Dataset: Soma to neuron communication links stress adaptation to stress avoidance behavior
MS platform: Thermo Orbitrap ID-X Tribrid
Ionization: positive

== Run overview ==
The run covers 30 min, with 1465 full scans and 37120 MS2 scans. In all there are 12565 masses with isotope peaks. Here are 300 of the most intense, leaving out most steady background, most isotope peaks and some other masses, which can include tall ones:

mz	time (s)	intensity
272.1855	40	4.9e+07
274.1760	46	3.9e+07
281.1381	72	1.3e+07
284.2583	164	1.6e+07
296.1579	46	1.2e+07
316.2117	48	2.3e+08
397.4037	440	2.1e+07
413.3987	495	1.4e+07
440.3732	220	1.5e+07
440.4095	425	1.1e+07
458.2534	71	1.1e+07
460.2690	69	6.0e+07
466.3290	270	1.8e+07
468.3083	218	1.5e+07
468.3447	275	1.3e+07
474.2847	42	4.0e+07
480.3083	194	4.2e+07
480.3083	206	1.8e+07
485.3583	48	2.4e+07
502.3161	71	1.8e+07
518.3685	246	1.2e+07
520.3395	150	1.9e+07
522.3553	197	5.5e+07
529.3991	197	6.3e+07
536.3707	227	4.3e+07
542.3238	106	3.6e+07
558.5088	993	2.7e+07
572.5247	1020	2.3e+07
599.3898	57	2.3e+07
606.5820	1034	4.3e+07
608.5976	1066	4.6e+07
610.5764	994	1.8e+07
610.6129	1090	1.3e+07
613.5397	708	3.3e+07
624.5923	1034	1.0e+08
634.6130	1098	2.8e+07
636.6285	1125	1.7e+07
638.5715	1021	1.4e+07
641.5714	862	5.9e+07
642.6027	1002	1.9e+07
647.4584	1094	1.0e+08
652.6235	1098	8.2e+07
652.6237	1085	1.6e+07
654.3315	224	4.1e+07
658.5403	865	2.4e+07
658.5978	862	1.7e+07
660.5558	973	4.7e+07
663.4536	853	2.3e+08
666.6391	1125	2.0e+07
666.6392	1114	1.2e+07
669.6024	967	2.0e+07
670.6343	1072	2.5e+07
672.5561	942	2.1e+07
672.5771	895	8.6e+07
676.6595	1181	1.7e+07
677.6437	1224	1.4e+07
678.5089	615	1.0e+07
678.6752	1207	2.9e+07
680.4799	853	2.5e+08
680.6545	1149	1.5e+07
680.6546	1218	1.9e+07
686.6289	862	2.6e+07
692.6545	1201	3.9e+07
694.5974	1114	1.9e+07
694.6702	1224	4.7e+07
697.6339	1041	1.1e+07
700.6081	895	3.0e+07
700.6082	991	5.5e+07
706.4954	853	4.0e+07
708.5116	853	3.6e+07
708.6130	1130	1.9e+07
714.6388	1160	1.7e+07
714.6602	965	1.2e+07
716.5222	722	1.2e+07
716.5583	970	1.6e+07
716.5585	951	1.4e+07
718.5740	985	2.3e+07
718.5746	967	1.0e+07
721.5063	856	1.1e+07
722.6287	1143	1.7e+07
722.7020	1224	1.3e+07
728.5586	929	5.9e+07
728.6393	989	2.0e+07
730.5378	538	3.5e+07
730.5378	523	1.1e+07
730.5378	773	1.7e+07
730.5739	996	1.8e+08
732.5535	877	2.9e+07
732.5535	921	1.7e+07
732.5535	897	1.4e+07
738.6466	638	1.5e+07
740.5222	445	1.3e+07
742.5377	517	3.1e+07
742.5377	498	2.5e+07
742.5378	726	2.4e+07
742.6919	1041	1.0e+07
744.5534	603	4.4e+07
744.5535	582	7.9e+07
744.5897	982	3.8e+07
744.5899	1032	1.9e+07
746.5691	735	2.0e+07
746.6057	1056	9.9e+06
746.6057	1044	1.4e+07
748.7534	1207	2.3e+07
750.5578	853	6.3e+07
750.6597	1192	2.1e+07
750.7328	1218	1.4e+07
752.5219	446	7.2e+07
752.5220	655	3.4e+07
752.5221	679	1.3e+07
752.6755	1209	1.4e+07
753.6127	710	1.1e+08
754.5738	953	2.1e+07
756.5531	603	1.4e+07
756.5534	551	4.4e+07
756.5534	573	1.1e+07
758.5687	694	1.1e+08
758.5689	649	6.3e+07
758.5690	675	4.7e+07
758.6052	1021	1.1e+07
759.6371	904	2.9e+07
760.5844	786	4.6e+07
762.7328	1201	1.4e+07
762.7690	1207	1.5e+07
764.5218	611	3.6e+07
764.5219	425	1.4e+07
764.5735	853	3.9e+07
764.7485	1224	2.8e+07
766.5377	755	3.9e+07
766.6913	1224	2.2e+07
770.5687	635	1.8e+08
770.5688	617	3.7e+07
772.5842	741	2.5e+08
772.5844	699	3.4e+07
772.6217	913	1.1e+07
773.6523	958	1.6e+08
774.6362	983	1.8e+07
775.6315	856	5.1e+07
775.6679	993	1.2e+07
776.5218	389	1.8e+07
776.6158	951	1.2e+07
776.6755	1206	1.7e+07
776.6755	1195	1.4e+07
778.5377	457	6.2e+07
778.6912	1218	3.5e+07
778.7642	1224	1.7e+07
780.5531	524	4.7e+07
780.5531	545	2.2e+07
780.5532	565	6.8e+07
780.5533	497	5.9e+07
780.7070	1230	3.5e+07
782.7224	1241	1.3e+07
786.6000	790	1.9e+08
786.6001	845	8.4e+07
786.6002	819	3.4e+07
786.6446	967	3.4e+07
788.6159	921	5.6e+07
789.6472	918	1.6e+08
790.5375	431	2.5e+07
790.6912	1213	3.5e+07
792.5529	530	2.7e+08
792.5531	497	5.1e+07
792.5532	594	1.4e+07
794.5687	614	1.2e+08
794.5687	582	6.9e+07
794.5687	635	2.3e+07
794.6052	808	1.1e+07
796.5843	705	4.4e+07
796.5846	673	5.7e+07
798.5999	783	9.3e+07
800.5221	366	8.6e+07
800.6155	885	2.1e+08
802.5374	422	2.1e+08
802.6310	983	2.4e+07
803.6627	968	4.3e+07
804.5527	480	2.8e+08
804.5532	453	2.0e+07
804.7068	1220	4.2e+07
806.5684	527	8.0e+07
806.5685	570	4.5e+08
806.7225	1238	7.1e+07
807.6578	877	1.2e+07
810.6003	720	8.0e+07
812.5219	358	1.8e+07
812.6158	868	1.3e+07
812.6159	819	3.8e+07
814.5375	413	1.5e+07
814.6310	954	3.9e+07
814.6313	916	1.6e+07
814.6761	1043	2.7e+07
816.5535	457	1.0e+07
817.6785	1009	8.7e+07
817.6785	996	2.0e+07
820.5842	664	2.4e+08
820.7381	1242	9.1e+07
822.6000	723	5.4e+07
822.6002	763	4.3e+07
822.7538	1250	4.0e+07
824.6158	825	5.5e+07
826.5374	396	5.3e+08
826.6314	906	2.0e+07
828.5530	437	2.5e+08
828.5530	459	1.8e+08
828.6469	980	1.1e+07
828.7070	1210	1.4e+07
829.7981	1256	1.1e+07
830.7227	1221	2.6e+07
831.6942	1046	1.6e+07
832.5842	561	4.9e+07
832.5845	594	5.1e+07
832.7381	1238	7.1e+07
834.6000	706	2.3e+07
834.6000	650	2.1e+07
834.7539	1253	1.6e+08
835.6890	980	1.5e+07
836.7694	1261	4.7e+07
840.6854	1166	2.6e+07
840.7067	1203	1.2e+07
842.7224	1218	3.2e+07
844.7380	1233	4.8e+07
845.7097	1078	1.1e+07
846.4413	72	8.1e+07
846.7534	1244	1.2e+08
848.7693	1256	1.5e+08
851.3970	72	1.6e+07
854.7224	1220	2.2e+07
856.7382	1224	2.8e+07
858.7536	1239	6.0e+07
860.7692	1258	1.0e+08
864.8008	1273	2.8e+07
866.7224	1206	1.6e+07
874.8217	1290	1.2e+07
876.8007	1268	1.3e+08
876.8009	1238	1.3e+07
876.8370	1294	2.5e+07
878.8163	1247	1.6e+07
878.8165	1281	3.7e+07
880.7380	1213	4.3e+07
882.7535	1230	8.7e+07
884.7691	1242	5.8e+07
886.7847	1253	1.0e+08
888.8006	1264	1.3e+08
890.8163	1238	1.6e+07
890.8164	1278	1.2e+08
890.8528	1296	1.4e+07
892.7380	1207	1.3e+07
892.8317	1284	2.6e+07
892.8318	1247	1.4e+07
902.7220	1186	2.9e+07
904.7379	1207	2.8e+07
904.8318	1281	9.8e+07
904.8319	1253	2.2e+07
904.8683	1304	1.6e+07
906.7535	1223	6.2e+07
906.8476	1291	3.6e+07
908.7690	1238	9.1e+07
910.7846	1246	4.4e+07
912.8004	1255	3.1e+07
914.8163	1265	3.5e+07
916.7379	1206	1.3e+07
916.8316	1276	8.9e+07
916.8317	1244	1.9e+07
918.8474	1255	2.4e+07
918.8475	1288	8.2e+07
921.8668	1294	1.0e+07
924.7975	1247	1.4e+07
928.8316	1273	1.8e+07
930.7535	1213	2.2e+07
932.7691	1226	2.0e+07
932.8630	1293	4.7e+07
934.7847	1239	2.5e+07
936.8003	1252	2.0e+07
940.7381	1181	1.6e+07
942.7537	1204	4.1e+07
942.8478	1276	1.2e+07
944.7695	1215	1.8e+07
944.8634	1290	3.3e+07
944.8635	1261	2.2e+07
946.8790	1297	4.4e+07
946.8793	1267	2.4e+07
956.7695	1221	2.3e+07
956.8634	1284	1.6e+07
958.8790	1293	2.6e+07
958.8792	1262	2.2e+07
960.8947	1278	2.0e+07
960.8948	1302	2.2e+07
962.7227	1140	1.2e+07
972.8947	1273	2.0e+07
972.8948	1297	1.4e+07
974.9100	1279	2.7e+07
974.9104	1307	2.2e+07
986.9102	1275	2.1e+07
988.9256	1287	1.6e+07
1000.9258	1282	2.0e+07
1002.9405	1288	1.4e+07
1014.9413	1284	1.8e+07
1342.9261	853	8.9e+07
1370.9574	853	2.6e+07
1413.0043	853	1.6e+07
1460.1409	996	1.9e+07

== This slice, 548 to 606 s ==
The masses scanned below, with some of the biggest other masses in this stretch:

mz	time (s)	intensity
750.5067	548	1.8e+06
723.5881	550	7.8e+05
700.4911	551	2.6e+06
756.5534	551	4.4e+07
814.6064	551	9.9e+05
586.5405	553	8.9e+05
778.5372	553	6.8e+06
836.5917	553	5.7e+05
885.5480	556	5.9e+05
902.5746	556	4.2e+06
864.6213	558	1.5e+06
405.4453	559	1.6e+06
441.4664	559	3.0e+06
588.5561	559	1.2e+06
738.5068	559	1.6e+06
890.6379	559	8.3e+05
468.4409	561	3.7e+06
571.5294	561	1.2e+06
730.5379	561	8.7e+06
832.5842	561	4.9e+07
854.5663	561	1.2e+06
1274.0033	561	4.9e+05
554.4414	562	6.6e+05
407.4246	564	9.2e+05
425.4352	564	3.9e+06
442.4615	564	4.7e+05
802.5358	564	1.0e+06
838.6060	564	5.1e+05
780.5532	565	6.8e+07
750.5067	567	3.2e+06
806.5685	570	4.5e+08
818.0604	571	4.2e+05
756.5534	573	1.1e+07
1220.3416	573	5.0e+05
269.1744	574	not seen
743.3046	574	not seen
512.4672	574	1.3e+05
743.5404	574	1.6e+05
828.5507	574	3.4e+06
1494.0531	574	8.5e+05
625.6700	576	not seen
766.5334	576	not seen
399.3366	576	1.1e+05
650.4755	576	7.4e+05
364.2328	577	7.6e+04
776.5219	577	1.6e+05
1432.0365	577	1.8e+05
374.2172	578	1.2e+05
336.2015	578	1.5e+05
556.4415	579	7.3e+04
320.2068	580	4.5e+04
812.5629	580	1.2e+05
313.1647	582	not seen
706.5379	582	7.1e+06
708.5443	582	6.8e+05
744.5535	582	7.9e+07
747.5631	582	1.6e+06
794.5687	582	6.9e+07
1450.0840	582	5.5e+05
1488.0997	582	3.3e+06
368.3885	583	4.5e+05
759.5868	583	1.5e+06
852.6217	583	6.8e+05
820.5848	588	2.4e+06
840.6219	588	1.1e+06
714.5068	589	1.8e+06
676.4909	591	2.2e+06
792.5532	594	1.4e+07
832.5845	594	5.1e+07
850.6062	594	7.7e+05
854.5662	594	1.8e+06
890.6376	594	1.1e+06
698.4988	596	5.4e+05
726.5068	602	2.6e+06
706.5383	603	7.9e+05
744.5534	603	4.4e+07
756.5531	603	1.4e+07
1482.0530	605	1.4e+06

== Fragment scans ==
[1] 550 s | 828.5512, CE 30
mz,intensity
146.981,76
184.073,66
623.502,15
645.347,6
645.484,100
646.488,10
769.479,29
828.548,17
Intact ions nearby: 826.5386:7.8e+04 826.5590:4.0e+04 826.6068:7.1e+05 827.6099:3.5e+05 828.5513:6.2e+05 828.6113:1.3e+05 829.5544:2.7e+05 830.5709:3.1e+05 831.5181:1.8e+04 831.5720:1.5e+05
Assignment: Tentatively the lipid PC 38:6 (C46H80NO8P, [M+Na]+). (p = 0.65).
Fragment ions: m/z 146.981 C2H5NaO4P+; m/z 623.502 C41H67O4+; m/z 828.548 precursor

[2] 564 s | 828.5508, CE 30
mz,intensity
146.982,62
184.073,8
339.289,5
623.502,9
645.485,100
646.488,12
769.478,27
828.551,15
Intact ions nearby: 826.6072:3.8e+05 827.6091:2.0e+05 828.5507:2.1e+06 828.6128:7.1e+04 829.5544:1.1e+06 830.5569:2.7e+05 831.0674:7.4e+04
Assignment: C46H80NNaO8P+; most likely C46H80NO8P as [M+Na]+. No structure assigned. (p = 0.96). Class: Glycerophospholipids.
Fragment ions: m/z 146.982 C2H5NaO4P+; m/z 339.289 C21H39O3+; m/z 623.502 C41H67O4+; m/z 769.478 C43H71NaO8P+ (C3H9N lost); m/z 828.551 precursor

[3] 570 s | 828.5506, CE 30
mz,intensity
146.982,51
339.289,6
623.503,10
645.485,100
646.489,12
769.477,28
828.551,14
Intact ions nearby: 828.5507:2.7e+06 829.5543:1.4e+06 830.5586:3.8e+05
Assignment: C46H80NNaO8P+; most likely C46H80NO8P as [M+Na]+. No structure assigned. (p = 0.97). Class: Glycerophospholipids.
Fragment ions: m/z 146.982 C2H5NaO4P+; m/z 339.289 C21H39O3+; m/z 623.503 C41H67O4+; m/z 769.477 C43H71NaO8P+ (C3H9N lost); m/z 828.551 precursor

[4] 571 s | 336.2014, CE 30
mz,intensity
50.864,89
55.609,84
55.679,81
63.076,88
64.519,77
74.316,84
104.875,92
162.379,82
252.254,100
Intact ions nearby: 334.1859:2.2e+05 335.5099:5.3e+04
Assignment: Best ion formula, uncertain: C15H30NO7+. Another ion of the same compound would help confirm this. Much of the strong signal is not assigned to this ion.

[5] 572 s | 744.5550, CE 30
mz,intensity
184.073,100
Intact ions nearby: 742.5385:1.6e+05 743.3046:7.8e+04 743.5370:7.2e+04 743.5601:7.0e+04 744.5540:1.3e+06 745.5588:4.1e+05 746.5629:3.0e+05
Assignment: C41H79NO8P+; most likely C41H78NO8P as [M+H]+. No structure assigned. (p = 1.00).
Fragment ions: m/z 184.073 C5H15NO4P+

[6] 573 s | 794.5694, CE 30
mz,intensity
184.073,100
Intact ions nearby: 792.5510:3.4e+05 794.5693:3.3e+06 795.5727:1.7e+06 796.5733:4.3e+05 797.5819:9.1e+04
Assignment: C45H81NO8P+; most likely C45H80NO8P as [M+H]+. No structure assigned. (p = 1.00).
Fragment ions: m/z 184.073 C5H15NO4P+

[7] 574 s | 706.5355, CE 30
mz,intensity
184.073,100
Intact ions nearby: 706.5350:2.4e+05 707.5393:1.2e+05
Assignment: C38H77NO8P+; most likely C38H76NO8P as [M+H]+. No structure assigned. (p = 0.97).
Fragment ions: m/z 184.073 C5H15NO4P+

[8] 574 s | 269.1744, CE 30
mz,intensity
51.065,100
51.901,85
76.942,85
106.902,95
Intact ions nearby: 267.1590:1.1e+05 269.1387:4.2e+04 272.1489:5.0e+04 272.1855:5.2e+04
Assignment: Best ion formula, uncertain: C15H25O4+. This scan alone may not settle the call. Much of the strong signal is not assigned to this ion.

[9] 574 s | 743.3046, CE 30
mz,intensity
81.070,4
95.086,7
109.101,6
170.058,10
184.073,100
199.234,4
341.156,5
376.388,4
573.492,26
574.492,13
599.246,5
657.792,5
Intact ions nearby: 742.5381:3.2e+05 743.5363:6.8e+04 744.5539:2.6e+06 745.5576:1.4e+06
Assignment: Small ions: 109.101 C8H13+, 95.086 C7H11+.

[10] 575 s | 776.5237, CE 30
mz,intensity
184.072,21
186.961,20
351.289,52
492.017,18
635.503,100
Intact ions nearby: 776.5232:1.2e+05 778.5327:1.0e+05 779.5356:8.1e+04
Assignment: Best ion formula, uncertain: C44H75NO8P+. This scan alone may not settle the call. (p = 0.70).
Fragment ions: m/z 184.072 C5H15NO4P+; m/z 351.289 C22H39O3+; m/z 635.503 C42H67O4+

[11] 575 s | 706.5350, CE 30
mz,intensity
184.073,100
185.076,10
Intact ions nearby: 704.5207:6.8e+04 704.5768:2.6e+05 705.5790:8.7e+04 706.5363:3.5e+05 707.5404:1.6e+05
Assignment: Fragments are those of a phosphatidylcholine. Mass fits PC 30:0, C38H76NO8P, as [M+H]+.
Fragment ions: m/z 184.073 C5H15NO4P+

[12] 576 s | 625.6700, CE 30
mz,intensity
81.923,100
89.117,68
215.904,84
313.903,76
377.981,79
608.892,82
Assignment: Likely inorganic or metal-containing ion. (p = 0.65)

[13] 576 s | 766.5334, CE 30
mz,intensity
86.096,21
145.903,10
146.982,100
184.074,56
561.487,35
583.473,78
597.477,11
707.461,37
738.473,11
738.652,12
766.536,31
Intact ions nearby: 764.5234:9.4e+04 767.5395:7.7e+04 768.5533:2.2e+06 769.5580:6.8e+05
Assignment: C41H78NNaO8P+; most likely C41H78NO8P as [M+Na]+. No structure assigned. (p = 0.96).
Fragment ions: m/z 86.096 C5H12N+; m/z 146.982 C2H5NaO4P+; m/z 561.487 C36H65O4+; m/z 707.461 C38H69NaO8P+ (C3H9N lost); m/z 766.536 precursor

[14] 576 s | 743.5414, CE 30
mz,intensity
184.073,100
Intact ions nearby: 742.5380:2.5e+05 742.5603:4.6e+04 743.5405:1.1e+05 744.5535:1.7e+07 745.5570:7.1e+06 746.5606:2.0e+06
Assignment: Best ion formula, uncertain: C41H77NO8P+.

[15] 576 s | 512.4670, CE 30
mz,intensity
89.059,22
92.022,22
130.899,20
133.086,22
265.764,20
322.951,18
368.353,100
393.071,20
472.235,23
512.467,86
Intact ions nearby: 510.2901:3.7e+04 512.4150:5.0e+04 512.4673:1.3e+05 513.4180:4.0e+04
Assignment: Best ion formula, uncertain: C31H62NO4+.

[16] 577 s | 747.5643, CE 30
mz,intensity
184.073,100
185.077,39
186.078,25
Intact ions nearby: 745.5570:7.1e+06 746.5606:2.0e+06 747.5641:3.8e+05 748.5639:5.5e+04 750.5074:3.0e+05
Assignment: Tentatively the lipid PC 30:0 (C38H76NO8P, [M+CH3CN+H]+). Another ion of the same compound would help confirm this. (p = 0.54).
Fragment ions: m/z 184.073 C5H15NO4P+

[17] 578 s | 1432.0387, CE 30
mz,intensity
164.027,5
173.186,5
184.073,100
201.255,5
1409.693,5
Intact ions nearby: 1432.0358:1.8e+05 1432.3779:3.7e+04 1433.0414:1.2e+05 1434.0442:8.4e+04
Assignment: Best ion formula, uncertain: C78H149N2O16P2+. Another ion of the same compound would help confirm this. (p = 0.73).
Fragment ions: m/z 184.073 C5H15NO4P+

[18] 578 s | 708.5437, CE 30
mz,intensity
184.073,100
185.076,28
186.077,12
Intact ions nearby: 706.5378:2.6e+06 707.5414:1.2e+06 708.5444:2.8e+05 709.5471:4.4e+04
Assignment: Probably PC 30:0, C38H76NO8P, as [M+H]+. The selected precursor is its M+2 isotope peak. (p = 0.75)

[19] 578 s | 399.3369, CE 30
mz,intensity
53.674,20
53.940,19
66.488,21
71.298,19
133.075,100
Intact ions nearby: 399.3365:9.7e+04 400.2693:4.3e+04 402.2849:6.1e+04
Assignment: Best ion formula, uncertain: C26H43N2O+. This scan alone may not settle the call. (p = 0.89).
Fragment ions: m/z 133.075 C8H9N2+

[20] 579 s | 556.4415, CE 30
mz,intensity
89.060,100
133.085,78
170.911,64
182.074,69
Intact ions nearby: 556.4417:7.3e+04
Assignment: C28H62NO9+; most likely C28H58O9 as [M+NH4]+. No structure assigned. (p = 0.90).
Fragment ions: m/z 89.060 C4H9O2+; m/z 133.085 C6H13O3+
Candidates for C28H58O9 [M+NH4]+, with the chance of each: Octaethylene glycol monododecyl ether, CCCCCCCCCCCCOCCOCCOCCOCCOCCOCCOCCOCCO, p=0.43; CCCCCCCOCCOCCOCCOCCOCCOCCOCCOCCOCCCCC, p=0.11; CCCCCCOCCOCCOCCOCCOCCOCCOCCOCCOCCCCCC, p=0.11; other, p=0.35

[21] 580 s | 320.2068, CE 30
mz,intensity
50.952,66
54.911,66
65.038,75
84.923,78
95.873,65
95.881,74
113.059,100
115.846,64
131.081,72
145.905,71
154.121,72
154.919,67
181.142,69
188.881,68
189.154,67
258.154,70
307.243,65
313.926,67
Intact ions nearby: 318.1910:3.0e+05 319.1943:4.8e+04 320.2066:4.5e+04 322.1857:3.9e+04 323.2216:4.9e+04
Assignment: Best ion formula, uncertain: C15H30NO6+. Another ion of the same compound would help confirm this. Much of the strong signal is not assigned to this ion.

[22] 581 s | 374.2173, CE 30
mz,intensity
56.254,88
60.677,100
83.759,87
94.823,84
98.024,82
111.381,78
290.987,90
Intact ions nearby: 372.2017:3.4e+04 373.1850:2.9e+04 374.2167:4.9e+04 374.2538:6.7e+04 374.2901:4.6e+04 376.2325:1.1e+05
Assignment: Best ion formula, uncertain: C18H32NO7+. This scan alone may not settle the call. Much of the strong signal is not assigned to this ion. The spectrum may be mixed.

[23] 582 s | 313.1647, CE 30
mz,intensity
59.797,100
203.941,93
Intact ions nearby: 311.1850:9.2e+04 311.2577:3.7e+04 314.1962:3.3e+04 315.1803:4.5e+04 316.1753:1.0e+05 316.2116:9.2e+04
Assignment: Best ion formula, uncertain: C16H25O6+. Another ion of the same compound would help confirm this. Much of the strong signal is not assigned to this ion.

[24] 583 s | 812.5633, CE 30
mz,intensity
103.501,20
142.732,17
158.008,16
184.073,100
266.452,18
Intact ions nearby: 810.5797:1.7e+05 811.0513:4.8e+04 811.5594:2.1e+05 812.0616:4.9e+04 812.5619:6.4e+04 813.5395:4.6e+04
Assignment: Tentatively the lipid PC 36:6;O (C44H76NO9P, [M+NH4]+). The selected precursor is its M+1 isotope peak. (p = 0.67)

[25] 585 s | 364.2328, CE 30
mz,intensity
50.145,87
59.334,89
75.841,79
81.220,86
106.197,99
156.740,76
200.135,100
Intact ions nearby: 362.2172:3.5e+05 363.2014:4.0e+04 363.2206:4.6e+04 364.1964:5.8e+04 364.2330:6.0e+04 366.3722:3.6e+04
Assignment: Best ion formula, uncertain: C17H34NO7+. Another ion of the same compound would help confirm this. Much of the strong signal is not assigned to this ion.

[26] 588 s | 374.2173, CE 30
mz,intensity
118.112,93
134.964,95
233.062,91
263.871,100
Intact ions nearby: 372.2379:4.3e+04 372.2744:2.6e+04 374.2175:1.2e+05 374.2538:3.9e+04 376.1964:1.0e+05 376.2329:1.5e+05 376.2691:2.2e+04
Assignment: Best ion formula, uncertain: C18H32NO7+. This scan alone may not settle the call. Much of the strong signal is not assigned to this ion.

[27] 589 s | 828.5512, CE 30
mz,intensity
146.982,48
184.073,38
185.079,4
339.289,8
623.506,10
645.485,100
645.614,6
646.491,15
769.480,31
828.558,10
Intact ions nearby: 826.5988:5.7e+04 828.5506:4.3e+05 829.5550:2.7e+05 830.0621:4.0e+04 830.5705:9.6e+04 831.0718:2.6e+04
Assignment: Tentatively the lipid PC 38:6 (C46H80NO8P, [M+Na]+). (p = 0.65).
Fragment ions: m/z 146.982 C2H5NaO4P+; m/z 339.289 C21H39O3+; m/z 646.491 C37H70NNaO4P+; m/z 828.558 precursor

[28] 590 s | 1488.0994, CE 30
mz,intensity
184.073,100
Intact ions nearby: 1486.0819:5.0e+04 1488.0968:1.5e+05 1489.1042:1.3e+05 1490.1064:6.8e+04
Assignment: Best ion formula, uncertain: C82H157N2O16P2+.
Fragment ions: m/z 184.073 C5H15NO4P+

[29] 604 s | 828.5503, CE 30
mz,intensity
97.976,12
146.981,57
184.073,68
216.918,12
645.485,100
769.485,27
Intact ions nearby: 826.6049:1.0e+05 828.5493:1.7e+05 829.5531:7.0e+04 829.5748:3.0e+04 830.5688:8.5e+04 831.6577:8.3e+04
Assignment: C46H80NNaO8P+; most likely C46H80NO8P as [M+Na]+. No structure assigned. (p = 0.94). Class: Glycerophospholipids.
Fragment ions: m/z 146.981 C2H5NaO4P+

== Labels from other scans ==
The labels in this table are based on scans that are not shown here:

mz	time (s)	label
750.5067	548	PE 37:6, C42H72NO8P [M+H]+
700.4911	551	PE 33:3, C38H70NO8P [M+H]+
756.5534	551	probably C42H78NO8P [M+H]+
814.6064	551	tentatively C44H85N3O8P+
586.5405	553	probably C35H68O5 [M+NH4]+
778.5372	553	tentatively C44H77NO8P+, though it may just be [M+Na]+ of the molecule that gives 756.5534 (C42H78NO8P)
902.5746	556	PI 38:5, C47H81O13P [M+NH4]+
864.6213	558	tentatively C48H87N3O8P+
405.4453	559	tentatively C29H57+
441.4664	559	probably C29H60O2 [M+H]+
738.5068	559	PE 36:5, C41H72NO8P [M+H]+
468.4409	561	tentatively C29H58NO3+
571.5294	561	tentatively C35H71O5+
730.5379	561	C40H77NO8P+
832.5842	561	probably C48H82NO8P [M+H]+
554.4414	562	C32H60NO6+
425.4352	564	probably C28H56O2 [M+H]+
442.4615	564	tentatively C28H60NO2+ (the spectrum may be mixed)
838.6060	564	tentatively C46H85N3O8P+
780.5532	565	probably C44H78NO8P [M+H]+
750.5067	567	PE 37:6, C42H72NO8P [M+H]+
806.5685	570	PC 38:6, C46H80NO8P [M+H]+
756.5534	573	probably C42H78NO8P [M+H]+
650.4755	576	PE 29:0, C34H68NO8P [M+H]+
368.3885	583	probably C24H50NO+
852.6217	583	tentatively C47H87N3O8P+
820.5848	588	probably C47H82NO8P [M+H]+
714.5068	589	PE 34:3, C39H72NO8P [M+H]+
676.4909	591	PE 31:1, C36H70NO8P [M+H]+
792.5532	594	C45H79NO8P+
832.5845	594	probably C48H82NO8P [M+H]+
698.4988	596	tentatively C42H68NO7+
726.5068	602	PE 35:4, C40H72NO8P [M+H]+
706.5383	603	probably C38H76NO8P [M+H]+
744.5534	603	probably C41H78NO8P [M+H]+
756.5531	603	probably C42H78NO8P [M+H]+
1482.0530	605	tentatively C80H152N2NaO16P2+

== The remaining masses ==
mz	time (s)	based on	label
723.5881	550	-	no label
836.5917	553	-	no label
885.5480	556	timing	probably [M+H]+ of the molecule that gives 902.5746 (PI 38:5)
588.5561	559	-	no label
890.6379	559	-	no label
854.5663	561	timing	probably [M+Na]+ of the molecule that gives 832.5842 (C48H82NO8P)
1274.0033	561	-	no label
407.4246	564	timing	probably [M+H-H2O]+ of the molecule that gives 425.4352 (C28H56O2)
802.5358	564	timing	probably [M+Na]+ of the molecule that gives 780.5532 (C44H78NO8P)
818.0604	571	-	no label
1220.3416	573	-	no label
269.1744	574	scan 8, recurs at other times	tentatively C15H25O4+ (the spectrum may be mixed) (not in the survey scan, so doubtful) (perhaps background, or a peak's tail)
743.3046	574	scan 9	no label
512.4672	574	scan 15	tentatively C31H62NO4+
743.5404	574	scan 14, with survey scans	probably an isotope peak of 742.5382
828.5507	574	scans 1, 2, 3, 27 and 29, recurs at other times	tentatively PC 38:6, C46H80NO8P [M+Na]+ (perhaps background, or a peak's tail)
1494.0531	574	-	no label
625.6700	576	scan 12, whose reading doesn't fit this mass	no label
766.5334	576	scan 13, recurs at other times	probably C41H78NO8P [M+Na]+ (not in the survey scan, so doubtful) (perhaps background, or a peak's tail)
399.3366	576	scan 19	tentatively C26H43N2O+
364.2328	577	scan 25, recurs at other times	tentatively C17H34NO7+ (the spectrum may be mixed) (perhaps background, or a peak's tail)
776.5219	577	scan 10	tentatively C44H75NO8P+
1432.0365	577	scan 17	tentatively C78H149N2O16P2+
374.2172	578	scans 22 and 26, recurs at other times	tentatively C18H32NO7+ (the spectrum may be mixed) (perhaps background, or a peak's tail)
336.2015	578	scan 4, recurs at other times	tentatively C15H30NO7+ (the spectrum may be mixed) (perhaps background, or a peak's tail)
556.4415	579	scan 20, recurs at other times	probably C28H58O9 [M+NH4]+ (perhaps background, or a peak's tail)
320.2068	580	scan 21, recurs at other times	tentatively C15H30NO6+ (the spectrum may be mixed) (perhaps background, or a peak's tail)
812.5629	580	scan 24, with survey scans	probably an isotope peak of 811.5596
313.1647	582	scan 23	tentatively C16H25O6+ (the spectrum may be mixed) (not in the survey scan, so doubtful)
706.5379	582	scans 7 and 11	PC 30:0, C38H76NO8P [M+H]+
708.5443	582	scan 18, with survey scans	probably an isotope peak of 706.5379
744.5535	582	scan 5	probably C41H78NO8P [M+H]+
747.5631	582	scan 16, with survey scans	probably an isotope peak of 744.5535, and not the ion that its scan alone suggests
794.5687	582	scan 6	probably C45H80NO8P [M+H]+
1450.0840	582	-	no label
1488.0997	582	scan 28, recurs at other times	tentatively C82H157N2O16P2+ (perhaps background, or a peak's tail)
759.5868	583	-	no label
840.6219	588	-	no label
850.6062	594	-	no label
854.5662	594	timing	probably [M+Na]+ of the molecule that gives 832.5845 (C48H82NO8P)
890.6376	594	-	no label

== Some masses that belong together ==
- At 556 s, 2 masses probably come from one molecule, PI 38:5 (C47H81O13P): 902.5746 [M+NH4]+ and 885.5480 [M+H]+.
- At 561 s, 2 masses probably come from one molecule, C48H82NO8P: 832.5842 [M+H]+ and 854.5663 [M+Na]+.
- At 564 s, 2 masses probably come from one molecule, C28H56O2: 425.4352 [M+H]+ and 407.4246 [M+H-H2O]+.
- At 565 s, 2 masses probably come from one molecule, C44H78NO8P: 780.5532 [M+H]+ and 802.5358 [M+Na]+.
- At 594 s, 2 masses probably come from one molecule, C48H82NO8P: 832.5845 [M+H]+ and 854.5662 [M+Na]+.